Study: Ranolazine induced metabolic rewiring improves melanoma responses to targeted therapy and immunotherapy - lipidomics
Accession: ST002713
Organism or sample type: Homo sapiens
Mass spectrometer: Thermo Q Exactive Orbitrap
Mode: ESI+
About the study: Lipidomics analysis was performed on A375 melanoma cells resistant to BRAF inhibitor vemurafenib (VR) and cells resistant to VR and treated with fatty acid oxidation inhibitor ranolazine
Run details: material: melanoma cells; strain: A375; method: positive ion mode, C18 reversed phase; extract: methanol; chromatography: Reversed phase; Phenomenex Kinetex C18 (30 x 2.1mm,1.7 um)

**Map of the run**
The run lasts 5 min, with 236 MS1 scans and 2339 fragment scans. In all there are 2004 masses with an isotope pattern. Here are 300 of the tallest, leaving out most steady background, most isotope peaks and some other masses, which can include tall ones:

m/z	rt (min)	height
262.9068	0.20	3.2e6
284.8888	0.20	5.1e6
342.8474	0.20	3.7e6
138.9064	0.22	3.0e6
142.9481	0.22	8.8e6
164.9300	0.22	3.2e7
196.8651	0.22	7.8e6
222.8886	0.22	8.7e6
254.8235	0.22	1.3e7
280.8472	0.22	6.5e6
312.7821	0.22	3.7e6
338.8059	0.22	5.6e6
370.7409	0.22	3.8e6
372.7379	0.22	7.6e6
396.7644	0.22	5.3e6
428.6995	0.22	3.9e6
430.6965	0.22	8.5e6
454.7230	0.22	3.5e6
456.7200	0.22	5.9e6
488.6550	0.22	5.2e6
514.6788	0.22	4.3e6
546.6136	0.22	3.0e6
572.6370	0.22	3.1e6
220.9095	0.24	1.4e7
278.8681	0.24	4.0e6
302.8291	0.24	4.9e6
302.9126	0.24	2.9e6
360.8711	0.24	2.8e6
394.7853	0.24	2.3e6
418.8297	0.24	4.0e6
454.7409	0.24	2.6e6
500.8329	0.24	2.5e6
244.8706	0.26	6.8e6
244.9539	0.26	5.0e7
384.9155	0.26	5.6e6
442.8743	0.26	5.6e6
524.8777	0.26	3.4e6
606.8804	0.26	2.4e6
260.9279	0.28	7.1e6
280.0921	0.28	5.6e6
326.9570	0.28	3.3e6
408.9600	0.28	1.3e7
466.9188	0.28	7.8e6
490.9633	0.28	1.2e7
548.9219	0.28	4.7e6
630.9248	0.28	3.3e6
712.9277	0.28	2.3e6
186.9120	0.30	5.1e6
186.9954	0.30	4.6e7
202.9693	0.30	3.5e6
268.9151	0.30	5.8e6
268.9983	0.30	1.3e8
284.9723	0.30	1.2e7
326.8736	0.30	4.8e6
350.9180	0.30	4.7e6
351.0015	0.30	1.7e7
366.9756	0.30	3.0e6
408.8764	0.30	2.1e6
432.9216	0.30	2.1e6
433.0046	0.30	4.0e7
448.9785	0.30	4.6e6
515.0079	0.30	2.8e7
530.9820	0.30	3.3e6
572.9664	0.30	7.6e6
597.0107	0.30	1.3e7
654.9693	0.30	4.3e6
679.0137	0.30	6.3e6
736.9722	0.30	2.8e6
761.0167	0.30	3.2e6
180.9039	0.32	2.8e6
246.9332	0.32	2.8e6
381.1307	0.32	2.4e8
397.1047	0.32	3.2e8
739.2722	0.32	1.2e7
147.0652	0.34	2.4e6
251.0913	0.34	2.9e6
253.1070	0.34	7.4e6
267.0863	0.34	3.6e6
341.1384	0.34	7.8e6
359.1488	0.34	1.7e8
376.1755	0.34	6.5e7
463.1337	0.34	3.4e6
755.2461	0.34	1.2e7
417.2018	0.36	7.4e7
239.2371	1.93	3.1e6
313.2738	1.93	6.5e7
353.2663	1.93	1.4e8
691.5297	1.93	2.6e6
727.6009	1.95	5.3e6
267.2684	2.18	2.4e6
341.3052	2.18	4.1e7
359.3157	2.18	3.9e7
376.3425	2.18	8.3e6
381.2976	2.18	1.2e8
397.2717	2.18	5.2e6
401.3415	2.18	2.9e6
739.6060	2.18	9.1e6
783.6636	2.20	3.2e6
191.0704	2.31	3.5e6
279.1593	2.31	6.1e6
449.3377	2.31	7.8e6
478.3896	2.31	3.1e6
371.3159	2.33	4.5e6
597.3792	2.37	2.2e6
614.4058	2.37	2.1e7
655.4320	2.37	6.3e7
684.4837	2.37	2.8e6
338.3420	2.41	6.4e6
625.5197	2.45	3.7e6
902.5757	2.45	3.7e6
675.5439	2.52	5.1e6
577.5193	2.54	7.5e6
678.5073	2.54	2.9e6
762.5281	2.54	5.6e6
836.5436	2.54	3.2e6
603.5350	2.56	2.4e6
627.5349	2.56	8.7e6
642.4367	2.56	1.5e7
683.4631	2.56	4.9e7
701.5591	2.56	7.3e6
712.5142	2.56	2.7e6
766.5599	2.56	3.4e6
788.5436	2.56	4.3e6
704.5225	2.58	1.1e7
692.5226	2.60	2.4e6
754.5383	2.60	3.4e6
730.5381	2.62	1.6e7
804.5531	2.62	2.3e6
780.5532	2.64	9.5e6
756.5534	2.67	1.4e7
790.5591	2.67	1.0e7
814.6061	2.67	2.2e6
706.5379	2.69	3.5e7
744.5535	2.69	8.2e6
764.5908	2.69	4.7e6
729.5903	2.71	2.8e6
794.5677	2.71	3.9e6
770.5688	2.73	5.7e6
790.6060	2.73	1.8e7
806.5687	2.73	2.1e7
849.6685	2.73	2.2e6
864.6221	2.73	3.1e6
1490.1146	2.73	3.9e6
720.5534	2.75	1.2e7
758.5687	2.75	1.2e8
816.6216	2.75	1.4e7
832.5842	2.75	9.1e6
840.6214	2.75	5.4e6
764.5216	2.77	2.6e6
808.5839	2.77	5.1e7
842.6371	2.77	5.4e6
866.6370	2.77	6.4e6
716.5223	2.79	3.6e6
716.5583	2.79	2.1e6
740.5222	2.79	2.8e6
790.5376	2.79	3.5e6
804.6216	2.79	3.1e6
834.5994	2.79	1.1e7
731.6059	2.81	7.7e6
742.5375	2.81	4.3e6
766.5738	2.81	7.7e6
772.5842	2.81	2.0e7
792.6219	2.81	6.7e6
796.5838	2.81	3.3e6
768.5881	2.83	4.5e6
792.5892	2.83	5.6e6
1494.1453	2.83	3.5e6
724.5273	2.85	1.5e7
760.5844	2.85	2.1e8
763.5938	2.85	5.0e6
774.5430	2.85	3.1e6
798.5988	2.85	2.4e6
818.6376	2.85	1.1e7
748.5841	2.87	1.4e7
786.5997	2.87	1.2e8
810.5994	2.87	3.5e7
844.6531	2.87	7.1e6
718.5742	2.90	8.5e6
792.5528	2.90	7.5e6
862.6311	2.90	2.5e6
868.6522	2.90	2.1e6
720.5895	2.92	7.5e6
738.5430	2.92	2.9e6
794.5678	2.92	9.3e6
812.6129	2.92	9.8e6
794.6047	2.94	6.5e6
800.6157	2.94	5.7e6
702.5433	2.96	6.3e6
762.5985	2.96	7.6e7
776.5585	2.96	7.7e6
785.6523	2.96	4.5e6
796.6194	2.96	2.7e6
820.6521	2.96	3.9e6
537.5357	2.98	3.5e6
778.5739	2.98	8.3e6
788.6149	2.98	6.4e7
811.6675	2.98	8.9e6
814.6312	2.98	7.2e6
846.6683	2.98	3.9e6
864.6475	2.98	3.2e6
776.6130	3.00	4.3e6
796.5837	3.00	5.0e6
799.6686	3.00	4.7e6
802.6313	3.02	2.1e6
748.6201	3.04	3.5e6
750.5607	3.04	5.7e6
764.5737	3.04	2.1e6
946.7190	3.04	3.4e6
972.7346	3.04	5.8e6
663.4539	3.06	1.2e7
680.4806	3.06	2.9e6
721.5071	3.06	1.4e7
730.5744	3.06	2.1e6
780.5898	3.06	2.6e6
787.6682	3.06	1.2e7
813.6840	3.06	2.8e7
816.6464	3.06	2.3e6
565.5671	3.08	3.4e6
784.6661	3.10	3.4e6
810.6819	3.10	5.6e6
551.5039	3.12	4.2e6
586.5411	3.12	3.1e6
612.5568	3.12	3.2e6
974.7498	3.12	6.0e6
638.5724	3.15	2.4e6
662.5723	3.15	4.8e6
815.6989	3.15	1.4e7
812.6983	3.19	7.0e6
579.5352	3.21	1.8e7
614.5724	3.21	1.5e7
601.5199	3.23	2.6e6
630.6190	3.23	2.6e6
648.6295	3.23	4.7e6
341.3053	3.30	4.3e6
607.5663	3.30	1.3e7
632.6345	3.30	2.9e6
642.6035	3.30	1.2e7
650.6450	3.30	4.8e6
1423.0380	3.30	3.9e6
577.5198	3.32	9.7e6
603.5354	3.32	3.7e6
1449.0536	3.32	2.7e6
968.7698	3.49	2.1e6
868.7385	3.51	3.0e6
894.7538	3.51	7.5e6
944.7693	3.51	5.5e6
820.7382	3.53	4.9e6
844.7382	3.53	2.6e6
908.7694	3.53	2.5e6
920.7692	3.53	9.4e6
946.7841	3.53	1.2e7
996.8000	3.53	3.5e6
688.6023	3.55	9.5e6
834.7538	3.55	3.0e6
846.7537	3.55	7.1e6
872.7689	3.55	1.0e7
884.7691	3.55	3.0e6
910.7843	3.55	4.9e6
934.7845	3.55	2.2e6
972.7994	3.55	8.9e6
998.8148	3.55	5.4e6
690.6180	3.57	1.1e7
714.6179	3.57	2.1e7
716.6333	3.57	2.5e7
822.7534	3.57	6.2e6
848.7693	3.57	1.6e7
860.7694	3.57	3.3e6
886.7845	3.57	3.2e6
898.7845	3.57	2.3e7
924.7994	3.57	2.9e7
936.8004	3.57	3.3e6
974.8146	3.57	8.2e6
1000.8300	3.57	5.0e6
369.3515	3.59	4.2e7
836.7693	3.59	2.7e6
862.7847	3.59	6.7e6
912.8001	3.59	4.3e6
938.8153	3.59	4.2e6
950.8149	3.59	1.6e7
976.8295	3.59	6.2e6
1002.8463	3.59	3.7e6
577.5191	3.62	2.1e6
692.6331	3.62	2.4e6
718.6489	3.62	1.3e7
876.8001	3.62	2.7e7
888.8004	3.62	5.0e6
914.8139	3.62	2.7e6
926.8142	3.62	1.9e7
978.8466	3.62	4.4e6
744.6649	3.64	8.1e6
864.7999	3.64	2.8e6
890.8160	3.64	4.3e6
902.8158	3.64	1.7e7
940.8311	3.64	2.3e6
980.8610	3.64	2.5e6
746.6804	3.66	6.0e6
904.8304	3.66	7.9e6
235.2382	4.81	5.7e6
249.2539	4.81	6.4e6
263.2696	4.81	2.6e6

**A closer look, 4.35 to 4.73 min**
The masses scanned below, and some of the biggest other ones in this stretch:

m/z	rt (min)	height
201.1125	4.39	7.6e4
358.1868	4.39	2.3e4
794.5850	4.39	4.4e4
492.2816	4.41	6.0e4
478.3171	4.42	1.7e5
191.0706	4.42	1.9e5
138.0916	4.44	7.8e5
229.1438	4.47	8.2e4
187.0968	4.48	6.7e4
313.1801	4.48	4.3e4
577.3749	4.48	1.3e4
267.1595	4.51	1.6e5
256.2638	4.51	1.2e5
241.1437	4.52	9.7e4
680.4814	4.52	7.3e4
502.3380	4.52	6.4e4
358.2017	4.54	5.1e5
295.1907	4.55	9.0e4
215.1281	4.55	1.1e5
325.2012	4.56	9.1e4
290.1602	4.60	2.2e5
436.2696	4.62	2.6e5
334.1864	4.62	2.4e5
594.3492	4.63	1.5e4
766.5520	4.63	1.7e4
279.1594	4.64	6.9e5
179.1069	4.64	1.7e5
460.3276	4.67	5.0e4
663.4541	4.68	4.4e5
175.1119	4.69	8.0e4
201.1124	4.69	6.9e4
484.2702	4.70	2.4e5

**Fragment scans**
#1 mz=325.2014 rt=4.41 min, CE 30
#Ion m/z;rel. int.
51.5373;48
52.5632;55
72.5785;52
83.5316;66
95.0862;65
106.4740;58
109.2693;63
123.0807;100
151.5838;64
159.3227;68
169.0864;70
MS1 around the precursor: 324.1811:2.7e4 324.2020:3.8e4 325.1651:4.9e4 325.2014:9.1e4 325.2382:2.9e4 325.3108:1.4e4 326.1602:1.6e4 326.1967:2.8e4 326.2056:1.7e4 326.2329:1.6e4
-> Tentative composition C18H29O5+. A better scan would help confirm this. Some main peaks are unassigned, so the spectrum may be mixed. The spectrum may be mixed.

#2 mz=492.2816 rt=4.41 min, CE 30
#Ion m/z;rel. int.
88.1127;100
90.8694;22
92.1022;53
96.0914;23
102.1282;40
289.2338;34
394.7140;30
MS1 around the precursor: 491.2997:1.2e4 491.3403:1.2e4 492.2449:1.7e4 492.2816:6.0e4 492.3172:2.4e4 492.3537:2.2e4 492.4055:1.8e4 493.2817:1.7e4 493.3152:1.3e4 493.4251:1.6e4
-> [M+H]+ of C30H35F2N3O; best candidate, uncertain: Lidoflazine, Cc1cccc(C)c1NC(=O)CN1CCN(CCCC(c2ccc(F)cc2)c2ccc(F)cc2)CC1. The spectrum may be mixed.
Peak assignments: 88.1127 = C5H14N+; 102.1282 = C6H16N+; 289.2338 = C20H30F+

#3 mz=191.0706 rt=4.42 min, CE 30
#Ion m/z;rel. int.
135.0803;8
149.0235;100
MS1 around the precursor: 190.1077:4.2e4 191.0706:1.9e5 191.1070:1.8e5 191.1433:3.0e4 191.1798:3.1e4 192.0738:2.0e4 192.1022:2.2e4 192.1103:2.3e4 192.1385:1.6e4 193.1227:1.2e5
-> Ion formula C11H11O3+; adduct and structure open. A better scan would help confirm this. The spectrum may be mixed.
Possible structures for C11H12O4 [M+H-H2O]+ (probability): 2-propoxycarbonylbenzoic acid, CCCOC(=O)c1ccccc1C(=O)O (0.19); none of these (0.81)
Peak assignments: 135.0803 = C9H11O+; 149.0235 = C8H5O3+

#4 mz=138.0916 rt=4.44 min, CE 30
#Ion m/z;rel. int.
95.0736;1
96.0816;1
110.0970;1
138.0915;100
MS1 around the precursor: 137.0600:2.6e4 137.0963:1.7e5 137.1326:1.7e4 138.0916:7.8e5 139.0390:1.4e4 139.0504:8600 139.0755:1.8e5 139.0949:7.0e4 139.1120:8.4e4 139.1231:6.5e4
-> Ion formula C8H12NO+; adduct and structure open.
Possible structures for C8H12NO [M]+ (probability): Cc1cc[n+](C)c(C)c1O (in silico) (0.07); Cc1ccc(C=[N+](C)C)o1 (in silico) (0.05); 1,2,6-trimethylpyridin-1-ium-3-ol, Cc1ccc(O)c(C)[n+]1C (0.05); none of these (0.83)
Peak assignments: 96.0816 = C6H10N+; 110.0970 = C7H12N+; 138.0915 = precursor

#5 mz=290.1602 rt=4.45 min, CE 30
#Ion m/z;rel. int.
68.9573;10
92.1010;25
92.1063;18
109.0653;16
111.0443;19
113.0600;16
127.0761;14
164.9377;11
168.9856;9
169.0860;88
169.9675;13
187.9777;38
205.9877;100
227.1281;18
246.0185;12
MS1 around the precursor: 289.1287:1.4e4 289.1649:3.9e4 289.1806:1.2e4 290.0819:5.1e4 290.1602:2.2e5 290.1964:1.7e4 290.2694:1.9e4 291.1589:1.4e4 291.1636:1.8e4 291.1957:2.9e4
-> Tentative composition C13H24NO6+. This spectrum alone may not be enough to confirm it. Some main peaks are unassigned, so the spectrum may be mixed.

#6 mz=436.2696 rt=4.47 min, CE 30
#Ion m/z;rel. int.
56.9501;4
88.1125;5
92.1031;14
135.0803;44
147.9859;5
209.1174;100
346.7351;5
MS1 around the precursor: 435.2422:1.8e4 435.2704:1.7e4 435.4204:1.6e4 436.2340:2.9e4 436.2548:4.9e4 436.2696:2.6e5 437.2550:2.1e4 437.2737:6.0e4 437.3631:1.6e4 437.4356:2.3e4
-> Ion formula C24H38NO6+; adduct and structure open. This ion alone may not settle the call.
Peak assignments: 88.1125 = C5H14N+; 135.0803 = C9H11O+; 209.1174 = C12H17O3+

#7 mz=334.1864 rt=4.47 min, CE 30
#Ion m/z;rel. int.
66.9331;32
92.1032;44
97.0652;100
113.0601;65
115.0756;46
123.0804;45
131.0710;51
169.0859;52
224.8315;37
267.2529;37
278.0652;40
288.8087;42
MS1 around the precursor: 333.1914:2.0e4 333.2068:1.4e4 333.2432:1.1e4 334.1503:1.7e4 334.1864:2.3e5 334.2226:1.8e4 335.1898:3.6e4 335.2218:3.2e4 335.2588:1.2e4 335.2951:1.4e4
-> Ion C15H28NO7+, likely [M+NH4]+ of C15H24O7; structure open. A better scan would help confirm this.
Peak assignments: 97.0652 = C6H9O+; 113.0601 = C6H9O2+; 115.0756 = C6H11O2+; 123.0804 = C8H11O+; 131.0710 = C6H11O3+

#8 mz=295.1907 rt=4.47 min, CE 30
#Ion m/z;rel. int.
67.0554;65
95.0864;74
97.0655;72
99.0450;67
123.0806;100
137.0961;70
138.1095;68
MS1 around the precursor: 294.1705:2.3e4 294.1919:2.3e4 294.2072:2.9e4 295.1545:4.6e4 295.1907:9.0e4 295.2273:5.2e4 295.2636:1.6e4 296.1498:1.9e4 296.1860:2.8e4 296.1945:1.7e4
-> Ion formula C17H27O4+; adduct and structure open.
Peak assignments: 67.0554 = C5H7+; 95.0864 = C7H11+; 97.0655 = C6H9O+; 99.0450 = C5H7O2+; 123.0806 = C8H11O+; 137.0961 = C9H13O+

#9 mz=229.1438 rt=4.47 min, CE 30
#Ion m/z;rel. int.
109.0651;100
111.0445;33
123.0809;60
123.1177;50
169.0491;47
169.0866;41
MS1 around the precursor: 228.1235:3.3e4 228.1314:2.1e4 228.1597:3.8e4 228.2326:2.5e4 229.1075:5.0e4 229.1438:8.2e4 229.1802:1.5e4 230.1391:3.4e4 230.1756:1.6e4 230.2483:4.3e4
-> Ion C12H21O4+, likely [M+H]+ of C12H20O4; structure open.
Peak assignments: 109.0651 = C7H9O+; 111.0445 = C6H7O2+; 123.0809 = C8H11O+; 123.1177 = C9H15+; 169.0866 = C9H13O3+

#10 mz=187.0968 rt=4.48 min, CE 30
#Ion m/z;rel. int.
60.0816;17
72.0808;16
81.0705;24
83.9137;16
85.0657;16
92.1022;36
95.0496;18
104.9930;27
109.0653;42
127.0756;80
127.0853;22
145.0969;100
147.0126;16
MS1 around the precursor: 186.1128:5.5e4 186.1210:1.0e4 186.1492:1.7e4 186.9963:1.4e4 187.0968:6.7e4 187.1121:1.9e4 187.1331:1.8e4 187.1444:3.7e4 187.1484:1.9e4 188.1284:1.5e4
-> Ion formula C9H15O4+; adduct and structure open. This ion alone may not settle the call. The spectrum may be mixed.

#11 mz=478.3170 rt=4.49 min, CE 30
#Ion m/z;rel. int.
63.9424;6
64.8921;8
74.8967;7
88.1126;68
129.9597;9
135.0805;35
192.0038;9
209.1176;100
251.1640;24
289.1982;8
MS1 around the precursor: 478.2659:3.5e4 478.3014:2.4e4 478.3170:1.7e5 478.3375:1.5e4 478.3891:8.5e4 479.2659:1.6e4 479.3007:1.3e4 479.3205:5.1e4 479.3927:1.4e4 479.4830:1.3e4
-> Tentative composition C27H44NO6+. The spectrum may be mixed.
Peak assignments: 135.0805 = C9H11O+; 209.1176 = C12H17O3+

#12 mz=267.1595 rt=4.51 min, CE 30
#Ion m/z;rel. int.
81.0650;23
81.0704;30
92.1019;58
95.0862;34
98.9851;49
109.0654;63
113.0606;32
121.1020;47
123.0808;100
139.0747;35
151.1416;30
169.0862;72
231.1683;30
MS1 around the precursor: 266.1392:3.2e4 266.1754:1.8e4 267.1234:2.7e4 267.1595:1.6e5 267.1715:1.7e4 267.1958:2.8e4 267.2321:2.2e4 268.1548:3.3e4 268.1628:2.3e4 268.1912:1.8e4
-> Ion formula C15H23O4+; adduct and structure open.
Peak assignments: 81.0704 = C6H9+; 95.0862 = C7H11+; 109.0654 = C7H9O+; 113.0606 = C6H9O2+; 121.1020 = C9H13+; 123.0808 = C8H11O+; 169.0862 = C9H13O3+

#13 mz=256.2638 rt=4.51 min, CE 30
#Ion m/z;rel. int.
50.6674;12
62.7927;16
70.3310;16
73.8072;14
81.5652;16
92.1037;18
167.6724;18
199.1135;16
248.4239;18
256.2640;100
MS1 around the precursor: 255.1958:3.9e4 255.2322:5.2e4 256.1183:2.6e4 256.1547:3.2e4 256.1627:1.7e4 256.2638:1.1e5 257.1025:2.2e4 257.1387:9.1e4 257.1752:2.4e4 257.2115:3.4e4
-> Tentative composition C16H34NO+. A better scan would help confirm this. Some main peaks are unassigned, so the spectrum may be mixed. The spectrum may be mixed.

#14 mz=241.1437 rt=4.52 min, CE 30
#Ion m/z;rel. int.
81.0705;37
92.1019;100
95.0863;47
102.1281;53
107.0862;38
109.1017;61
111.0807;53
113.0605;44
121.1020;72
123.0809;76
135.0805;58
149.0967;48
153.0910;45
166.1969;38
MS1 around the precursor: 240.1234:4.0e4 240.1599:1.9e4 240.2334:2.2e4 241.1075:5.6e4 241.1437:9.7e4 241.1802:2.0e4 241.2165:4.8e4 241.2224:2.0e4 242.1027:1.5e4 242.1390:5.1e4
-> Tentative composition C13H21O4+. The spectrum may be mixed.
Peak assignments: 81.0705 = C6H9+; 95.0863 = C7H11+; 107.0862 = C8H11+; 109.1017 = C8H13+; 111.0807 = C7H11O+; 113.0605 = C6H9O2+; 121.1020 = C9H13+; 123.0809 = C8H11O+; 135.0805 = C9H11O+; 149.0967 = C10H13O+; 153.0910 = C9H13O2+

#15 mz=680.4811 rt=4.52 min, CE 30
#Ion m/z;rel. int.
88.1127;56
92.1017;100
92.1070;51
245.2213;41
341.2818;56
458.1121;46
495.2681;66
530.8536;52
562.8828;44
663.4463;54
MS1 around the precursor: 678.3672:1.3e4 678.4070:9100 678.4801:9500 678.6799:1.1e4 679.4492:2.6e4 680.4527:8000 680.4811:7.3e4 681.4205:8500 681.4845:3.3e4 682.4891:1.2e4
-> Ion formula C42H67NO4P+; adduct and structure open. This ion alone may not settle the call. Some main peaks are unassigned, so the spectrum may be mixed.

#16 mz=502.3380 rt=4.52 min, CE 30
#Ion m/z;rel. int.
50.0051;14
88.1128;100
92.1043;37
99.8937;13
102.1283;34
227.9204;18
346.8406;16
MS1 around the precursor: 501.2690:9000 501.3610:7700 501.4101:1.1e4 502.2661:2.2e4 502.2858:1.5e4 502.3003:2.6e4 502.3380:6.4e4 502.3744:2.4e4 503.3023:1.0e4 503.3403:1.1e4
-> Small ions: 102.1283 C6H16N+, 88.1128 C5H14N+. The spectrum may be mixed.

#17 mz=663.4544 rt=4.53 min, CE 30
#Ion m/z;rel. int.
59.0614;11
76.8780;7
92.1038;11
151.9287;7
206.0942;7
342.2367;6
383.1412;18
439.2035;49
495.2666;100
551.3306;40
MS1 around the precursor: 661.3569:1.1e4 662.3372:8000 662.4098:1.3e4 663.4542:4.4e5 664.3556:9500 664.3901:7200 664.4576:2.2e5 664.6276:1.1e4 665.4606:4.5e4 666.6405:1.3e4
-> Likely Tris(2,4-di-tert-butylphenyl)phosphate, CC(C)(C)c1ccc(OP(=O)(Oc2ccc(C(C)(C)C)cc2C(C)(C)C)Oc2ccc(C(C)(C)C)cc2C(C)(C)C)c(C(C)(C)C)c1 (C42H63O4P, [M+H]+).
Possible structures for C42H63O4P [M+H]+ (probability): Tris(2,4-di-tert-butylphenyl)phosphate, CC(C)(C)c1ccc(OP(=O)(Oc2ccc(C(C)(C)C)cc2C(C)(C)C)Oc2ccc(C(C)(C)C)cc2C(C)(C)C)c(C(C)(C)C)c1 (0.76); tris(3,5-ditert-butylphenyl) phosphate, CC(C)(C)c1cc(OP(=O)(Oc2cc(C(C)(C)C)cc(C(C)(C)C)c2)Oc2cc(C(C)(C)C)cc(C(C)(C)C)c2)cc(C(C)(C)C)c1 (0.04); none of these (0.20)
Peak assignments: 383.1412 = C22H24O4P+; 439.2035 = C26H32O4P+; 495.2666 = C30H40O4P+; 551.3306 = C34H48O4P+

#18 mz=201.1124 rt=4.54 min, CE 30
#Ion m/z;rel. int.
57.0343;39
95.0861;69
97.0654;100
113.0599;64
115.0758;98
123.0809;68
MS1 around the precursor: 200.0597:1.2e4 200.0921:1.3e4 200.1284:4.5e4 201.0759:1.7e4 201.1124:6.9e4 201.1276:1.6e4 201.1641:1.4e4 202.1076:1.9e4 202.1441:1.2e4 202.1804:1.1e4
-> Ion formula C10H17O4+; adduct and structure open.
Peak assignments: 57.0343 = C3H5O+; 95.0861 = C7H11+; 97.0654 = C6H9O+; 113.0599 = C6H9O2+; 115.0758 = C6H11O2+; 123.0809 = C8H11O+

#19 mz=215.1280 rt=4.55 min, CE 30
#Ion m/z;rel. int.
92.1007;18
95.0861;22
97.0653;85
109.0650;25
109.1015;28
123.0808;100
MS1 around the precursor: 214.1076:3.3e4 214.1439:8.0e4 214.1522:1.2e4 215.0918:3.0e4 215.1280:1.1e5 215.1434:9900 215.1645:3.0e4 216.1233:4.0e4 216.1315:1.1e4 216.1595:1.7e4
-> Tentative composition C11H19O4+.
Peak assignments: 95.0861 = C7H11+; 97.0653 = C6H9O+; 109.0650 = C7H9O+; 109.1015 = C8H13+; 123.0808 = C8H11O+

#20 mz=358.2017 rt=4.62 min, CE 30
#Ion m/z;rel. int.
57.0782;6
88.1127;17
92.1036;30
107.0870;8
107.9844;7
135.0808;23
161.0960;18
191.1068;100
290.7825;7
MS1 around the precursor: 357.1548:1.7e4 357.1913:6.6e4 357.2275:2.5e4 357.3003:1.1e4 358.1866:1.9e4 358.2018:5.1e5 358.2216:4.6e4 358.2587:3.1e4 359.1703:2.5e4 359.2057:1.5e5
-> [M+NH4]+ of C21H24O4: Bisphenol A diglycidyl ether, CC(C)(c1ccc(OCC2CO2)cc1)c1ccc(OCC2CO2)cc1.
Possible structures for C21H24O4 [M+NH4]+ (probability): Bisphenol A diglycidyl ether, CC(C)(c1ccc(OCC2CO2)cc1)c1ccc(OCC2CO2)cc1 (0.93); none of these (0.07)
Peak assignments: 107.0870 = C8H11+; 135.0808 = C9H11O+; 161.0960 = C11H13O+; 191.1068 = C12H15O2+

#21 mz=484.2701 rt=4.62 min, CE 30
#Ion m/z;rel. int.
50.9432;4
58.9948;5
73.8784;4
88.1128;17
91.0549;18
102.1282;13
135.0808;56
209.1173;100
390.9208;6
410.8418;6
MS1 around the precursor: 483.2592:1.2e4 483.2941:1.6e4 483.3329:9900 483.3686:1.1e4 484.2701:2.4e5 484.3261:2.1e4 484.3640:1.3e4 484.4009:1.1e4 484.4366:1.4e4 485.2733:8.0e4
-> Ion C28H38NO6+, likely [M+NH4]+ of C28H34O6; structure open.
Possible structures for C28H34O6 [M+NH4]+ (probability): CC(C)(c1ccc(OCC(O)CO)cc1)c1ccc(OCC(O)COCc2ccccc2)cc1 (in silico) (0.22); none of these (0.78)
Peak assignments: 91.0549 = C7H7+; 135.0808 = C9H11O+; 209.1173 = C12H17O3+

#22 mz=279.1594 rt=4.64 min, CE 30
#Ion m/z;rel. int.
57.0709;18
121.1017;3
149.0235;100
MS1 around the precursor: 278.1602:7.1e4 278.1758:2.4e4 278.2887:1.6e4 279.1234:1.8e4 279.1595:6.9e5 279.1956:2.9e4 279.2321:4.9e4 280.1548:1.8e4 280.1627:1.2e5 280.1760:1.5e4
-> Ion formula C16H23O4+; adduct and structure open.
Peak assignments: 57.0709 = C4H9+; 149.0235 = C8H5O3+

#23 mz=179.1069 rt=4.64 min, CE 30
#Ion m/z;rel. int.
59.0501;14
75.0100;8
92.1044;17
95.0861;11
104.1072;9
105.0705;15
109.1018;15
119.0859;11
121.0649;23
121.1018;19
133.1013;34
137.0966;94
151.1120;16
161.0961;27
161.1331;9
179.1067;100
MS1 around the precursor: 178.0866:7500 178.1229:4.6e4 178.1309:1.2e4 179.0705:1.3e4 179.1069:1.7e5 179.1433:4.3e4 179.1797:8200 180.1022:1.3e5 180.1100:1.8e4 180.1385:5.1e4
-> Ion formula C11H15O2+; adduct and structure open.
Peak assignments: 59.0501 = C3H7O+; 95.0861 = C7H11+; 105.0705 = C8H9+; 109.1018 = C8H13+; 119.0859 = C9H11+; 121.0649 = C8H9O+; 121.1018 = C9H13+; 133.1013 = C10H13+; 137.0966 = C9H13O+; 151.1120 = C10H15O+; 161.0961 = C11H13O+; 179.1067 = precursor

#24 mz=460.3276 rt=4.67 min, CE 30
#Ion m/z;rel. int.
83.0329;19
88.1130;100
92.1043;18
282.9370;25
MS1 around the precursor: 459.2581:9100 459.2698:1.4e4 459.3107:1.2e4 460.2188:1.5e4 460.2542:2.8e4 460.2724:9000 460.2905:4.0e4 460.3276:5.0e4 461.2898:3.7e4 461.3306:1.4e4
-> Tentative composition C24H46NO7+. The spectrum may be mixed.

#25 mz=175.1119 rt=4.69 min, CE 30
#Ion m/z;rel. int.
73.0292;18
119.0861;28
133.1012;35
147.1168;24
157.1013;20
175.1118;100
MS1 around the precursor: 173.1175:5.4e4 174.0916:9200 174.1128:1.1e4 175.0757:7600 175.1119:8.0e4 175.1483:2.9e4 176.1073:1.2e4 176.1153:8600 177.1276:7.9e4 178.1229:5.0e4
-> Ion formula C12H15O+; adduct and structure open.
Peak assignments: 119.0861 = C9H11+; 133.1012 = C10H13+; 147.1168 = C11H15+; 157.1013 = C12H13+; 175.1118 = precursor

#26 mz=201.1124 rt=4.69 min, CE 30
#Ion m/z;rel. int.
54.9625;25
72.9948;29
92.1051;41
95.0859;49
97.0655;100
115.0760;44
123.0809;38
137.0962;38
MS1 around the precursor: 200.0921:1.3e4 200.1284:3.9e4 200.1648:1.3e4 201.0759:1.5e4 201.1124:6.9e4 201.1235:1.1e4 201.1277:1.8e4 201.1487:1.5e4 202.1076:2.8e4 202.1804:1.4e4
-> Ion formula C10H17O4+; adduct and structure open.
Peak assignments: 95.0859 = C7H11+; 97.0655 = C6H9O+; 115.0760 = C6H11O2+; 123.0809 = C8H11O+; 137.0962 = C9H13O+

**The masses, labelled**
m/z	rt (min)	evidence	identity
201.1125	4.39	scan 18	C10H17O4+
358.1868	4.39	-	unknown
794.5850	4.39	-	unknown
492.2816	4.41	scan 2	tentatively Lidoflazine, C30H35F2N3O [M+H]+ (the spectrum may be mixed)
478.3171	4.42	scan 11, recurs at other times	tentatively C27H44NO6+ (the spectrum may be mixed) (perhaps background, or a peak's tail)
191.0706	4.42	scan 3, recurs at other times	probably C11H11O3+ (the spectrum may be mixed) (perhaps background, or a peak's tail)
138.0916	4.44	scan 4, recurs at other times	C8H12NO+ (perhaps background, or a peak's tail)
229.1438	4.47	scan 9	probably C12H20O4 [M+H]+
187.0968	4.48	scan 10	probably C9H15O4+ (the spectrum may be mixed)
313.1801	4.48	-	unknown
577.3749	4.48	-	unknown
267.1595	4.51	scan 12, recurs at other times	C15H23O4+ (perhaps background, or a peak's tail)
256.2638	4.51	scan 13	tentatively C16H34NO+ (the spectrum may be mixed)
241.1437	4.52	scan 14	tentatively C13H21O4+ (the spectrum may be mixed)
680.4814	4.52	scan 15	probably C42H67NO4P+ (the spectrum may be mixed)
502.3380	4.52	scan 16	unknown
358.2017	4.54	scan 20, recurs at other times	Bisphenol A diglycidyl ether, C21H24O4 [M+NH4]+, usually a lab contaminant (perhaps background, or a peak's tail)
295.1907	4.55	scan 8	C17H27O4+
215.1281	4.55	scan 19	tentatively C11H19O4+
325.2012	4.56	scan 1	tentatively C18H29O5+ (the spectrum may be mixed)
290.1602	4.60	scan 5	tentatively C13H24NO6+ (the spectrum may be mixed)
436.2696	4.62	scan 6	probably C24H38NO6+
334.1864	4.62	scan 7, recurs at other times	probably C15H24O7 [M+NH4]+ (perhaps background, or a peak's tail)
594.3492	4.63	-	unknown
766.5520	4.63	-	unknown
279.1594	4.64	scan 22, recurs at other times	C16H23O4+ (perhaps background, or a peak's tail)
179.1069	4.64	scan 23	C11H15O2+
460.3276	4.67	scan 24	tentatively C24H46NO7+ (the spectrum may be mixed)
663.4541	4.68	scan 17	likely Tris(2,4-di-tert-butylphenyl)phosphate, C42H63O4P [M+H]+, usually a lab contaminant
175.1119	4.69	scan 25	C12H15O+
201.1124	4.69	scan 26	C10H17O4+
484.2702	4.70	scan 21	probably C28H34O6 [M+NH4]+